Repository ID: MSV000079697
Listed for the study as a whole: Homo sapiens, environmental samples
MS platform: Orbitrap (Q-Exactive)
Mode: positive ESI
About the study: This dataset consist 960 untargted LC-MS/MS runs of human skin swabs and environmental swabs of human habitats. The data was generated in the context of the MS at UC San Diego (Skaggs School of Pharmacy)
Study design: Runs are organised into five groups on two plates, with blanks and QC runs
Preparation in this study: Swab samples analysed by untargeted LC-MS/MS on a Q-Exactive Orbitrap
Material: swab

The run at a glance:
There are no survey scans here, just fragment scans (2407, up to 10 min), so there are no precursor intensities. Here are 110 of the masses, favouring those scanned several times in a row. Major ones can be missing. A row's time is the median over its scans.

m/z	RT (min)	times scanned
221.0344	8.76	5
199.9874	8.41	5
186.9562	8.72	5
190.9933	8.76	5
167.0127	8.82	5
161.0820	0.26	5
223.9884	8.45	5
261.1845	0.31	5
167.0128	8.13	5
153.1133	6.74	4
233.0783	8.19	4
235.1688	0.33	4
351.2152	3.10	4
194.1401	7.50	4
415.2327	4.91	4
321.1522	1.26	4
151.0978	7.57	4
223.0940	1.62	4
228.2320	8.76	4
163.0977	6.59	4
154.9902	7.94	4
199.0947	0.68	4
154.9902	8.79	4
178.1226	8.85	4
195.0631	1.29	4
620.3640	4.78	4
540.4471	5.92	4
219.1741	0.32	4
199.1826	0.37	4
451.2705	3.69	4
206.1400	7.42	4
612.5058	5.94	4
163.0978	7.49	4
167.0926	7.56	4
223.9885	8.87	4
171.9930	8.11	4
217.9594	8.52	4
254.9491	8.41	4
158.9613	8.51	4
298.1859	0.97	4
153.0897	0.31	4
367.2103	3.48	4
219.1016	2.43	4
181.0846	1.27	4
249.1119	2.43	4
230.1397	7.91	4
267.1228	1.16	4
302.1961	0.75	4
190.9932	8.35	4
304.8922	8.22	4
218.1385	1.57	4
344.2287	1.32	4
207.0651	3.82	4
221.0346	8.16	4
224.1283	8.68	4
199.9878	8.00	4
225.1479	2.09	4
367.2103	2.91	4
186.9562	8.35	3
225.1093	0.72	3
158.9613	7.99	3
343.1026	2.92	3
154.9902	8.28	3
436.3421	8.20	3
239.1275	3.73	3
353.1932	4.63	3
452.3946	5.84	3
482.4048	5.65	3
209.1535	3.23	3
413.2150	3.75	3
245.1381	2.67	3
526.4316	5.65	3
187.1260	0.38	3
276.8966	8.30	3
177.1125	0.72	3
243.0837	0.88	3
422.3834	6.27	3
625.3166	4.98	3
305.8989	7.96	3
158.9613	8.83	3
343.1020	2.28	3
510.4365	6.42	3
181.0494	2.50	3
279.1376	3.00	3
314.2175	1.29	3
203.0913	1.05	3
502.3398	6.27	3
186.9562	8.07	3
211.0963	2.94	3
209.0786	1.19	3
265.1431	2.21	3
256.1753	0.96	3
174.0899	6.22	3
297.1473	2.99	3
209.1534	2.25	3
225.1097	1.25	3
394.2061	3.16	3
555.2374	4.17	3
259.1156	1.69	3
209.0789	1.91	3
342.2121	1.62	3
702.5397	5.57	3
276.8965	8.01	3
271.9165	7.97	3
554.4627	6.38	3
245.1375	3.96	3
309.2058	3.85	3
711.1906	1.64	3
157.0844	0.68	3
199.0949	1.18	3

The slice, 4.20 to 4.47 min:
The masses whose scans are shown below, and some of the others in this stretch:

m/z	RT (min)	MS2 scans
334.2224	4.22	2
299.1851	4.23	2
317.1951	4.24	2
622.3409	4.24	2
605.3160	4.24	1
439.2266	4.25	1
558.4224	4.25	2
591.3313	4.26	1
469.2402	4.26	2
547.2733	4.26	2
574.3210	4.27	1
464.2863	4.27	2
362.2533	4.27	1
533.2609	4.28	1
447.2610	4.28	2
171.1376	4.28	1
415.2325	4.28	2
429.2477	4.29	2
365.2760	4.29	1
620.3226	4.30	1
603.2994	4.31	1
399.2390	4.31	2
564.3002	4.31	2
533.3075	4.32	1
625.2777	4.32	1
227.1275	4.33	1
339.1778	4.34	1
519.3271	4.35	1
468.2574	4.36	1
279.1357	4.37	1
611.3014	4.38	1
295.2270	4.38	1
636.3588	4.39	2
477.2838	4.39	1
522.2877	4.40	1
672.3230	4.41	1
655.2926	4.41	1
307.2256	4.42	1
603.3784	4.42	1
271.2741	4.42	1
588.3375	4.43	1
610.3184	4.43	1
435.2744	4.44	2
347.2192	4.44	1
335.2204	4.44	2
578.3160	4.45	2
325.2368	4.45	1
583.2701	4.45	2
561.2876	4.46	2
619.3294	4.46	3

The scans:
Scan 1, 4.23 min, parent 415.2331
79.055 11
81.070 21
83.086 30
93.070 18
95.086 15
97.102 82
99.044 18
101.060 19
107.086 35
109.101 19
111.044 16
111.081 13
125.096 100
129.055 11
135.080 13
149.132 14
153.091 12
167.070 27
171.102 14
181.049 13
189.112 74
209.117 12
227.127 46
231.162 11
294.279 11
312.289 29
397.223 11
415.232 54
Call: Composition C21H35O8+; not identified further. Confidence 0.94.
Peak assignments:
  79.055 C6H7+
  81.070 C6H9+
  83.086 C6H11+
  93.070 C7H9+
  95.086 C7H11+
  97.102 C7H13+
  99.044 C5H7O2+
  101.060 C5H9O2+
  107.086 C8H11+
  109.101 C8H13+
  111.044 C6H7O2+
  111.081 C7H11O+
  129.055 C6H9O3+
  135.080 C9H11O+
  149.132 C11H17+
  153.091 C9H13O2+
  167.070 C9H11O3+
  171.102 C9H15O3+
  181.049 C9H9O4+
  189.112 C9H17O4+
  209.117 C12H17O3+
  227.127 C12H19O4+
  397.223 C21H33O7+ loss of H2O
  415.232 C21H35O8+ (precursor)

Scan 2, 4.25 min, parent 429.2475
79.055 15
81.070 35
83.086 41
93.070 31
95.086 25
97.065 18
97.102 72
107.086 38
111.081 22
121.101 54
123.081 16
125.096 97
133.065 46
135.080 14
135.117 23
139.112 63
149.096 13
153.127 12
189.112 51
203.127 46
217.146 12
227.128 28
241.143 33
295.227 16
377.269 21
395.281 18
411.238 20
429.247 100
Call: Composition C22H37O8+; not identified further. Confidence 0.98.
Peak assignments:
  79.055 C6H7+
  81.070 C6H9+
  83.086 C6H11+
  93.070 C7H9+
  95.086 C7H11+
  97.065 C6H9O+
  97.102 C7H13+
  107.086 C8H11+
  111.081 C7H11O+
  121.101 C9H13+
  133.065 C9H9O+
  135.080 C9H11O+
  135.117 C10H15+
  139.112 C9H15O+
  149.096 C10H13O+
  153.127 C10H17O+
  189.112 C9H17O4+
  203.127 C10H19O4+
  227.128 C12H19O4+
  241.143 C13H21O4+
  295.227 C18H31O3+
  411.238 C22H35O7+ loss of H2O
  429.247 C22H37O8+ (precursor)

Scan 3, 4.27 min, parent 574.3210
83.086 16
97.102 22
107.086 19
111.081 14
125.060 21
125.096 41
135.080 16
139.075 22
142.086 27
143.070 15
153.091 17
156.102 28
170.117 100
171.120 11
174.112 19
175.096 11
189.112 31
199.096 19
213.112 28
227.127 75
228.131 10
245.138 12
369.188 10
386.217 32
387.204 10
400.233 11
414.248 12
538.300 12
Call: Ion C28H48NO11+, likely [M+H]+ of C28H47NO11; structure open. Confidence 0.91. Likely class: Glycerolipids.
Peak assignments:
  83.086 C6H11+
  97.102 C7H13+
  107.086 C8H11+
  111.081 C7H11O+
  125.060 C7H9O2+
  135.080 C9H11O+
  139.075 C8H11O2+
  142.086 C7H12NO2+
  143.070 C7H11O3+
  153.091 C9H13O2+
  156.102 C8H14NO2+
  170.117 C9H16NO2+
  174.112 C8H16NO3+
  175.096 C8H15O4+
  189.112 C9H17O4+
  199.096 C10H15O4+
  213.112 C11H17O4+
  227.127 C12H19O4+
  245.138 C12H21O5+
  386.217 C19H32NO7+
  400.233 C20H34NO7+
  414.248 C21H36NO7+
  538.300 C28H44NO9+ loss of 2 H2O

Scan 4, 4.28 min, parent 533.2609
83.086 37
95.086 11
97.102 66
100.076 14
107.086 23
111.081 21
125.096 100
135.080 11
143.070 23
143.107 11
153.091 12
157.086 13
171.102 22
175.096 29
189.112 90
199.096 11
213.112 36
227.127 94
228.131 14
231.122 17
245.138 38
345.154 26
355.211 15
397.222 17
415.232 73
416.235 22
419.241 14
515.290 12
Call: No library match. No formula scored well. Small ions: 171.102 C9H15O3+, 157.086 C8H13O3+, 143.107 C8H15O2+, 143.070 C7H11O3+, 135.080 C9H11O+, 111.081 C7H11O+, 107.086 C8H11+, 100.076 C5H10NO+, 97.102 C7H13+, 95.086 C7H11+, 83.086 C6H11+.

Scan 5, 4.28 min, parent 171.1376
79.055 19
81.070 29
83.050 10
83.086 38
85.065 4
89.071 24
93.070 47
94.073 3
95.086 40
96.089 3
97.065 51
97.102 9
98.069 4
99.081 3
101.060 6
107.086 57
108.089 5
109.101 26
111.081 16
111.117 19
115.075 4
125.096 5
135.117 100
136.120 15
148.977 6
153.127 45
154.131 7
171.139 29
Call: Composition C10H19O2+; not identified further. Confidence 1.00.
Peak assignments:
  79.055 C6H7+
  81.070 C6H9+ loss of C4H10O2
  83.050 C5H7O+ loss of C5H12O
  83.086 C6H11+ loss of C4H8O2
  85.065 C5H9O+ loss of C5H10O
  93.070 C7H9+
  95.086 C7H11+ loss of C3H8O2
  97.065 C6H9O+ loss of C4H10O
  97.102 C7H13+ loss of C3H6O2
  101.060 C5H9O2+ loss of C5H10
  107.086 C8H11+
  109.101 C8H13+ loss of C2H6O2
  111.081 C7H11O+ loss of C3H8O
  111.117 C8H15+ loss of C2H4O2
  135.117 C10H15+ loss of 2 H2O
  153.127 C10H17O+ loss of H2O
  171.139 C10H19O2+ (precursor)

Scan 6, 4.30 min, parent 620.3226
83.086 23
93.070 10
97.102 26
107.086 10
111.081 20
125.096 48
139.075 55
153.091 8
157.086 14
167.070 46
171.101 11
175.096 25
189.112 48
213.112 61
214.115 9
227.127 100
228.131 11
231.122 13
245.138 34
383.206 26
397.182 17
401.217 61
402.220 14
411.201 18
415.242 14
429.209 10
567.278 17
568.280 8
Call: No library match. No formula scored well. Small ions: 157.086 C8H13O3+, 111.081 C7H11O+, 107.086 C8H11+, 97.102 C7H13+, 93.070 C7H9+, 83.086 C6H11+.

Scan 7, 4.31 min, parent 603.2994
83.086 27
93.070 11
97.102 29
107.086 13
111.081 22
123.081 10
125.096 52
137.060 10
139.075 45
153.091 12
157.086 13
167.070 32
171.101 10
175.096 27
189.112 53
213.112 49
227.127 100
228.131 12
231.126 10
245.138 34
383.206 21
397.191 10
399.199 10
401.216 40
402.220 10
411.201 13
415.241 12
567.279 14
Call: Ion C29H47O13+, likely [M+H]+ of C29H46O13; structure open. Confidence 0.87.
Peak assignments:
  83.086 C6H11+
  93.070 C7H9+
  97.102 C7H13+
  107.086 C8H11+
  111.081 C7H11O+
  137.060 C8H9O2+
  139.075 C8H11O2+
  153.091 C9H13O2+
  157.086 C8H13O3+
  167.070 C9H11O3+
  171.101 C9H15O3+
  175.096 C8H15O4+
  189.112 C9H17O4+
  213.112 C11H17O4+
  227.127 C12H19O4+
  245.138 C12H21O5+
  383.206 C20H31O7+
  401.216 C20H33O8+
  411.201 C21H31O8+
  567.279 C29H43O11+ loss of 2 H2O

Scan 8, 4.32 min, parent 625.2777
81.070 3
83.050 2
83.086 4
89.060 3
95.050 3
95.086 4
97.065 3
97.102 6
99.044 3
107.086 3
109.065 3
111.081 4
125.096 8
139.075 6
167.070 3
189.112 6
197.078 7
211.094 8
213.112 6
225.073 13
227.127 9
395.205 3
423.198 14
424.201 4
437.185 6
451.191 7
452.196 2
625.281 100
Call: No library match. No formula scored well. Small ions: 111.081 C7H11O+, 109.065 C7H9O+, 107.086 C8H11+, 99.044 C5H7O2+, 97.102 C7H13+, 97.065 C6H9O+, 95.086 C7H11+, 95.050 C6H7O+, 89.060 C4H9O2+, 83.086 C6H11+, 83.050 C5H7O+, 81.070 C6H9+. Possible markers: 89.060 (polyethylene glycol unit).

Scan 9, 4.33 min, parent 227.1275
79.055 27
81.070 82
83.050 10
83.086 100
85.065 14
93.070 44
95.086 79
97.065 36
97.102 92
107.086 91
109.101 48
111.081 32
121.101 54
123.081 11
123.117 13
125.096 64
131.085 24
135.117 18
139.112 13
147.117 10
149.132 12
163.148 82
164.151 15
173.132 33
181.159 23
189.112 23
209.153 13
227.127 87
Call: Composition C12H19O4+; not identified further. May be an in-source fragment. Confidence 0.99.
Peak assignments:
  79.055 C6H7+
  81.070 C6H9+
  83.050 C5H7O+
  83.086 C6H11+
  85.065 C5H9O+
  93.070 C7H9+
  95.086 C7H11+
  97.065 C6H9O+
  97.102 C7H13+
  107.086 C8H11+
  109.101 C8H13+
  111.081 C7H11O+
  121.101 C9H13+
  123.117 C9H15+
  131.085 C10H11+
  135.117 C10H15+ loss of C2H4O4
  139.112 C9H15O+ loss of C3H4O3
  147.117 C11H15+ loss of CH4O4
  149.132 C11H17+ loss of CH2O4
  189.112 C9H17O4+ loss of C3H2
  227.127 C12H19O4+ (precursor)

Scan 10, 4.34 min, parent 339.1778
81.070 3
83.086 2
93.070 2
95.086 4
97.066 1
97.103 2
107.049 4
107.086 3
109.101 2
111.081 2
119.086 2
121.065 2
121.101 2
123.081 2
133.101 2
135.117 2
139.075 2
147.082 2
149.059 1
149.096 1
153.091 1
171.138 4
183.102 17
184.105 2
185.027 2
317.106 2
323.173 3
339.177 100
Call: Ion C16H28NaO6+, likely [M+Na]+ of C16H28O6; structure open. Another ion of the same compound would help confirm this. Confidence 0.87.
Peak assignments:
  81.070 C6H9+
  83.086 C6H11+
  93.070 C7H9+
  95.086 C7H11+
  107.049 C7H7O+
  107.086 C8H11+
  109.101 C8H13+
  111.081 C7H11O+
  119.086 C9H11+
  121.065 C8H9O+
  121.101 C9H13+
  133.101 C10H13+
  135.117 C10H15+
  139.075 C8H11O2+
  149.059 C9H9O2+
  149.096 C10H13O+
  153.091 C9H13O2+
  171.138 C10H19O2+
  183.102 C10H15O3+
  339.177 C16H28NaO6+ (precursor)

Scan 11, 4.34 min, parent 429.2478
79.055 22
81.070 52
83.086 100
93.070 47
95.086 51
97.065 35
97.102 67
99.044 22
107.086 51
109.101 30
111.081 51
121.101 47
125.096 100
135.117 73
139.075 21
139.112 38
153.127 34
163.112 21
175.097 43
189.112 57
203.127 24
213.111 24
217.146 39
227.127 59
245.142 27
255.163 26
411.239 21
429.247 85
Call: Composition C22H37O8+; not identified further. May be an in-source fragment. Confidence 0.98.
Peak assignments:
  79.055 C6H7+
  81.070 C6H9+
  83.086 C6H11+
  93.070 C7H9+
  95.086 C7H11+
  97.065 C6H9O+
  97.102 C7H13+
  99.044 C5H7O2+
  107.086 C8H11+
  109.101 C8H13+
  111.081 C7H11O+
  121.101 C9H13+
  135.117 C10H15+
  139.075 C8H11O2+
  139.112 C9H15O+
  153.127 C10H17O+
  163.112 C11H15O+
  175.097 C8H15O4+
  189.112 C9H17O4+
  203.127 C10H19O4+
  213.111 C11H17O4+
  227.127 C12H19O4+
  411.239 C22H35O7+ loss of H2O
  429.247 C22H37O8+ (precursor)

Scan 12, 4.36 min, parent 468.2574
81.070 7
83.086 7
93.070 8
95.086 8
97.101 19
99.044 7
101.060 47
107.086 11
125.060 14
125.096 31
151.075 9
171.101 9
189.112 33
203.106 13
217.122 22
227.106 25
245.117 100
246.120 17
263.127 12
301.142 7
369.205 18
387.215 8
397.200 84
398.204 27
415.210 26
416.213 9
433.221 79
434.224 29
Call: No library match. Candidate ion formulas, none certain: C24H38NO8+ 0.13. Neutral losses: H2O + NH3 to 433.221. Small ions: 125.060 C7H9O2+, 107.086 C8H11+, 101.060 C5H9O2+, 99.044 C5H7O2+, 97.101 C7H13+, 95.086 C7H11+, 93.070 C7H9+, 83.086 C6H11+, 81.070 C6H9+.

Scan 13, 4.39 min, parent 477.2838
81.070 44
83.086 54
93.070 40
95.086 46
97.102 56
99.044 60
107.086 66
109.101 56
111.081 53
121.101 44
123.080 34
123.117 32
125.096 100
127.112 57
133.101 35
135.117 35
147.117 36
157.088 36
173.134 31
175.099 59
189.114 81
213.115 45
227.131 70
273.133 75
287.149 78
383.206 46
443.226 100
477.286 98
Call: Best ion formula, uncertain: C27H41O7+. Confidence 0.60.
Peak assignments:
  81.070 C6H9+
  83.086 C6H11+
  93.070 C7H9+
  95.086 C7H11+
  97.102 C7H13+
  99.044 C5H7O2+
  107.086 C8H11+
  109.101 C8H13+
  111.081 C7H11O+
  121.101 C9H13+
  123.117 C9H15+
  127.112 C8H15O+
  133.101 C10H13+
  135.117 C10H15+
  147.117 C11H15+
  273.133 C13H21O6+
  287.149 C14H23O6+
  383.206 C20H31O7+ loss of C7H10
  477.286 C27H41O7+ (precursor)

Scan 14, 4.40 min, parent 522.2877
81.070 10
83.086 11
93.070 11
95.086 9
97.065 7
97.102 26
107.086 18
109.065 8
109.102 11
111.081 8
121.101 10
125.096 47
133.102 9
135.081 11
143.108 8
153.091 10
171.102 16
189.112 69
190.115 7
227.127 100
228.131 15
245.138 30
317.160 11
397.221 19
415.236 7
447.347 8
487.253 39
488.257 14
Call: Best ion formula, uncertain: C24H44NO11+.
Peak assignments:
  81.070 C6H9+
  83.086 C6H11+
  93.070 C7H9+
  95.086 C7H11+
  97.065 C6H9O+
  97.102 C7H13+
  107.086 C8H11+
  109.065 C7H9O+
  109.102 C8H13+
  111.081 C7H11O+
  121.101 C9H13+
  133.102 C10H13+
  135.081 C9H11O+
  153.091 C9H13O2+
  171.102 C9H15O3+
  189.112 C9H17O4+
  227.127 C12H19O4+
  245.138 C12H21O5+
  317.160 C15H25O7+
  397.221 C21H33O7+
  487.253 C24H39O10+ loss of H2O + NH3

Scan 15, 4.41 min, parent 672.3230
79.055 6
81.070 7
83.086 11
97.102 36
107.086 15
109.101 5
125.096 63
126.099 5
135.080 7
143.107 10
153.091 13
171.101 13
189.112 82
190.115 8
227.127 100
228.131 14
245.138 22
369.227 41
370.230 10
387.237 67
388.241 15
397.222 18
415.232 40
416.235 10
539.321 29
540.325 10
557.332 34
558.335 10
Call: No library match. No formula scored well. Small ions: 171.101 C9H15O3+, 143.107 C8H15O2+, 135.080 C9H11O+, 109.101 C8H13+, 107.086 C8H11+, 97.102 C7H13+, 83.086 C6H11+, 81.070 C6H9+, 79.055 C6H7+.

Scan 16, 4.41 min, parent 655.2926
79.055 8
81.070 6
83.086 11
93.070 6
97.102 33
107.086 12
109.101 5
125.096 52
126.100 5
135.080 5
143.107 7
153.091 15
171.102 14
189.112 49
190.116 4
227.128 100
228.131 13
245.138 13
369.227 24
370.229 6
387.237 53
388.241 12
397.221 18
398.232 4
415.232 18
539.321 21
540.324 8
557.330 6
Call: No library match. No formula scored well. Small ions: 171.102 C9H15O3+, 143.107 C8H15O2+, 135.080 C9H11O+, 107.086 C8H11+, 97.102 C7H13+, 93.070 C7H9+, 83.086 C6H11+, 81.070 C6H9+, 79.055 C6H7+.

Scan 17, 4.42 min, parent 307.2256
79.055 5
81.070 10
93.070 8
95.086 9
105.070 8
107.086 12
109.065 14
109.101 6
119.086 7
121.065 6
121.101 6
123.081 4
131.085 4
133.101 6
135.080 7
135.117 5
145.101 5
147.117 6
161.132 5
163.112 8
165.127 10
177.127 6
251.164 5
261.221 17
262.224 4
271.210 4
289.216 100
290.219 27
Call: Composition C19H31O3+; not identified further. Confidence 1.00.
Peak assignments:
  79.055 C6H7+
  81.070 C6H9+
  93.070 C7H9+
  95.086 C7H11+
  105.070 C8H9+
  107.086 C8H11+
  109.065 C7H9O+
  109.101 C8H13+
  119.086 C9H11+
  121.065 C8H9O+
  121.101 C9H13+
  131.085 C10H11+
  133.101 C10H13+
  135.080 C9H11O+
  135.117 C10H15+
  145.101 C11H13+
  147.117 C11H15+
  161.132 C12H17+
  163.112 C11H15O+
  165.127 C11H17O+
  177.127 C12H17O+
  251.164 C15H23O3+ loss of C4H8
  261.221 C18H29O+ loss of CH2O2
  289.216 C19H29O2+ loss of H2O

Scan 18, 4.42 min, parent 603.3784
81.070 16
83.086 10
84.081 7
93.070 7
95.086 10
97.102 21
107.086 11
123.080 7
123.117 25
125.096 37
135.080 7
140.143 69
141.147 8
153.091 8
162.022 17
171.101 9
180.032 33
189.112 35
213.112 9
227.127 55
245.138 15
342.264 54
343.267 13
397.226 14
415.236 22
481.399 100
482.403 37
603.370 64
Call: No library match. No formula scored well. Small ions: 171.101 C9H15O3+, 140.143 C9H18N+, 135.080 C9H11O+, 123.117 C9H15+, 107.086 C8H11+, 97.102 C7H13+, 95.086 C7H11+, 93.070 C7H9+, 84.081 C5H10N+, 83.086 C6H11+, 81.070 C6H9+.

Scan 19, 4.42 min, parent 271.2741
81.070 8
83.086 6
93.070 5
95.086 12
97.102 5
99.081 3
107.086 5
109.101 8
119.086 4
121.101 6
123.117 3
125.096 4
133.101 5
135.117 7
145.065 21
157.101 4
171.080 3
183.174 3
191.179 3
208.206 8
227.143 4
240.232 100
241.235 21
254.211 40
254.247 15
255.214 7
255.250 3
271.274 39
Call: Ion C16H35N2O+, likely [M+H]+ of C16H34N2O; structure open. Confidence 0.96.
Peak assignments:
  81.070 C6H9+
  83.086 C6H11+
  93.070 C7H9+
  95.086 C7H11+
  97.102 C7H13+
  107.086 C8H11+
  109.101 C8H13+
  121.101 C9H13+
  133.101 C10H13+
  135.117 C10H15+
  208.206 C14H26N+
  240.232 C15H30NO+ loss of CH5N
  254.247 C16H32NO+ loss of NH3
  271.274 C16H35N2O+ (precursor)
Candidates for C16H34N2O [M+H]+, with the chance of each:
  N-[3-(methylamino)propyl]dodecanamide, CCCCCCCCCCCC(=O)NCCCNC (25%)
  none of these (75%)

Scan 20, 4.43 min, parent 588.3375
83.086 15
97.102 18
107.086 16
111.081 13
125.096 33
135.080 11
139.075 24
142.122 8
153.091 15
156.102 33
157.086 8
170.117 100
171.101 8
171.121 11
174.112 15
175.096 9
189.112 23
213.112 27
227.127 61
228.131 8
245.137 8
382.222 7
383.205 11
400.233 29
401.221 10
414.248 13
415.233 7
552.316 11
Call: Best ion formula, uncertain: C29H50NO11+. Confidence 0.59.
Peak assignments:
  83.086 C6H11+
  97.102 C7H13+
  107.086 C8H11+
  111.081 C7H11O+
  135.080 C9H11O+
  139.075 C8H11O2+
  142.122 C8H16NO+
  153.091 C9H13O2+
  156.102 C8H14NO2+
  157.086 C8H13O3+
  170.117 C9H16NO2+
  171.101 C9H15O3+
  174.112 C8H16NO3+
  175.096 C8H15O4+
  189.112 C9H17O4+
  213.112 C11H17O4+
  227.127 C12H19O4+
  382.222 C20H32NO6+
  383.205 C20H31O7+
  400.233 C20H34NO7+
  414.248 C21H36NO7+
  415.233 C21H35O8+
  552.316 C29H46NO9+ loss of 2 H2O

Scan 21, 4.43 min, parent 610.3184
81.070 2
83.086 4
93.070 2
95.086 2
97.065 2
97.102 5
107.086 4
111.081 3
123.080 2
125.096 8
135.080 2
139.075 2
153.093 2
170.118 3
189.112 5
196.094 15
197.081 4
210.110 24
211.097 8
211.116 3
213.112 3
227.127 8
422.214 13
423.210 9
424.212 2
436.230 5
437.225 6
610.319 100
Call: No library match. No formula scored well. Small ions: 170.118 C9H16NO2+, 135.080 C9H11O+, 111.081 C7H11O+, 107.086 C8H11+, 97.102 C7H13+, 97.065 C6H9O+, 95.086 C7H11+, 93.070 C7H9+, 83.086 C6H11+, 81.070 C6H9+.

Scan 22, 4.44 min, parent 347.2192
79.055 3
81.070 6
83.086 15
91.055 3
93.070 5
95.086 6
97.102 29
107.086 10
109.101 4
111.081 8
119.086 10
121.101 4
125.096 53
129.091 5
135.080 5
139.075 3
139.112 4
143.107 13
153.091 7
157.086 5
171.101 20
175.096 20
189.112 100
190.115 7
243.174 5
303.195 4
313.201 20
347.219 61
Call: Best ion formula, uncertain: C19H32NaO4+. Another ion of the same compound would help confirm this. Confidence 0.74.
Peak assignments:
  81.070 C6H9+
  83.086 C6H11+
  93.070 C7H9+
  95.086 C7H11+
  97.102 C7H13+
  107.086 C8H11+
  111.081 C7H11O+
  119.086 C9H11+
  121.101 C9H13+
  129.091 C7H13O2+
  135.080 C9H11O+
  139.112 C9H15O+
  143.107 C8H15O2+
  153.091 C9H13O2+
  157.086 C8H13O3+
  171.101 C9H15O3+
  175.096 C8H15O4+
  189.112 C9H17O4+
  243.174 C17H23O+
  347.219 C19H32NaO4+ (precursor)

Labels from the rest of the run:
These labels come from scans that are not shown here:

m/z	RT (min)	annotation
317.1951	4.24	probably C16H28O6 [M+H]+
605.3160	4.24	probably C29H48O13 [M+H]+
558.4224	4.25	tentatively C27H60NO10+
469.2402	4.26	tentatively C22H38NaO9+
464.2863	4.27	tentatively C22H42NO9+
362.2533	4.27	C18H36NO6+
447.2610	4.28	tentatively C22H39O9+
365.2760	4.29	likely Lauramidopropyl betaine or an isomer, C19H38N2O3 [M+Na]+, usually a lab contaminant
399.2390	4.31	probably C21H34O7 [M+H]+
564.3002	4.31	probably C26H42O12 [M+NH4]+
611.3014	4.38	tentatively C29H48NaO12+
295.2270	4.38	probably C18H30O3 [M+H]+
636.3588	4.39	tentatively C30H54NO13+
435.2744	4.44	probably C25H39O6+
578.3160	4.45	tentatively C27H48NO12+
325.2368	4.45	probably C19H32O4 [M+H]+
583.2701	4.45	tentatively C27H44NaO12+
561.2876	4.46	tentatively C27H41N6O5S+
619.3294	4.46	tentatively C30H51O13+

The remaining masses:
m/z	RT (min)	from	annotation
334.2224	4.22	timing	probably [M+NH4]+ of the molecule that gives 317.1951 (C16H28O6)
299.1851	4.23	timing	probably [M+H-H2O]+ of the molecule that gives 317.1951 (C16H28O6)
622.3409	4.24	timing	probably [M+NH4]+ of the molecule that gives 605.3160 (C29H48O13)
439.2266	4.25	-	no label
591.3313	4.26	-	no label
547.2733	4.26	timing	probably [M+H]+ of the molecule that gives 564.3002 (C26H42O12)
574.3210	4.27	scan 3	probably C28H47NO11 [M+H]+
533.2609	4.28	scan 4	no label
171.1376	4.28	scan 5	C10H19O2+
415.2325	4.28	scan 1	C21H35O8+
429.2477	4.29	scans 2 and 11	C22H37O8+
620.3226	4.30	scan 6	no label
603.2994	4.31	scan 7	probably C29H46O13 [M+H]+
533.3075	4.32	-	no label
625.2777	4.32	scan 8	no label
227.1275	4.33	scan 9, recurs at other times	C12H19O4+ (perhaps background, or a peak's tail)
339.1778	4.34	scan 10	probably C16H28O6 [M+Na]+
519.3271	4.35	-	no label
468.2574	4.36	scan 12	no label
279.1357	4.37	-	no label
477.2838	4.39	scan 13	tentatively C27H41O7+
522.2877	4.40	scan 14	tentatively C24H44NO11+
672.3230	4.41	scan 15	no label
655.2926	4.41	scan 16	no label
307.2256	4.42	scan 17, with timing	probably [M+H-H2O]+ of the molecule that gives 325.2368 (C19H32O4)
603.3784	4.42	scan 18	no label
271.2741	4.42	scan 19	probably C16H34N2O [M+H]+
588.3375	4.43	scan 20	tentatively C29H50NO11+
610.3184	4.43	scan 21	no label
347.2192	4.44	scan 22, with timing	probably [M+Na]+ of the molecule that gives 325.2368 (C19H32O4)
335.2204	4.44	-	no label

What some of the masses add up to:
- At 4.24 min, 3 masses probably come from one molecule, C16H28O6: 317.1951 [M+H]+, 334.2224 [M+NH4]+ and 299.1851 [M+H-H2O]+.
- At 4.24 min, 2 masses probably come from one molecule, C29H48O13: 605.3160 [M+H]+ and 622.3409 [M+NH4]+.
- At 4.31 min, 2 masses probably come from one molecule, C26H42O12: 564.3002 [M+NH4]+ and 547.2733 [M+H]+.
- At 4.45 min, 3 masses probably come from one molecule, C19H32O4: 325.2368 [M+H]+, 347.2192 [M+Na]+ and 307.2256 [M+H-H2O]+.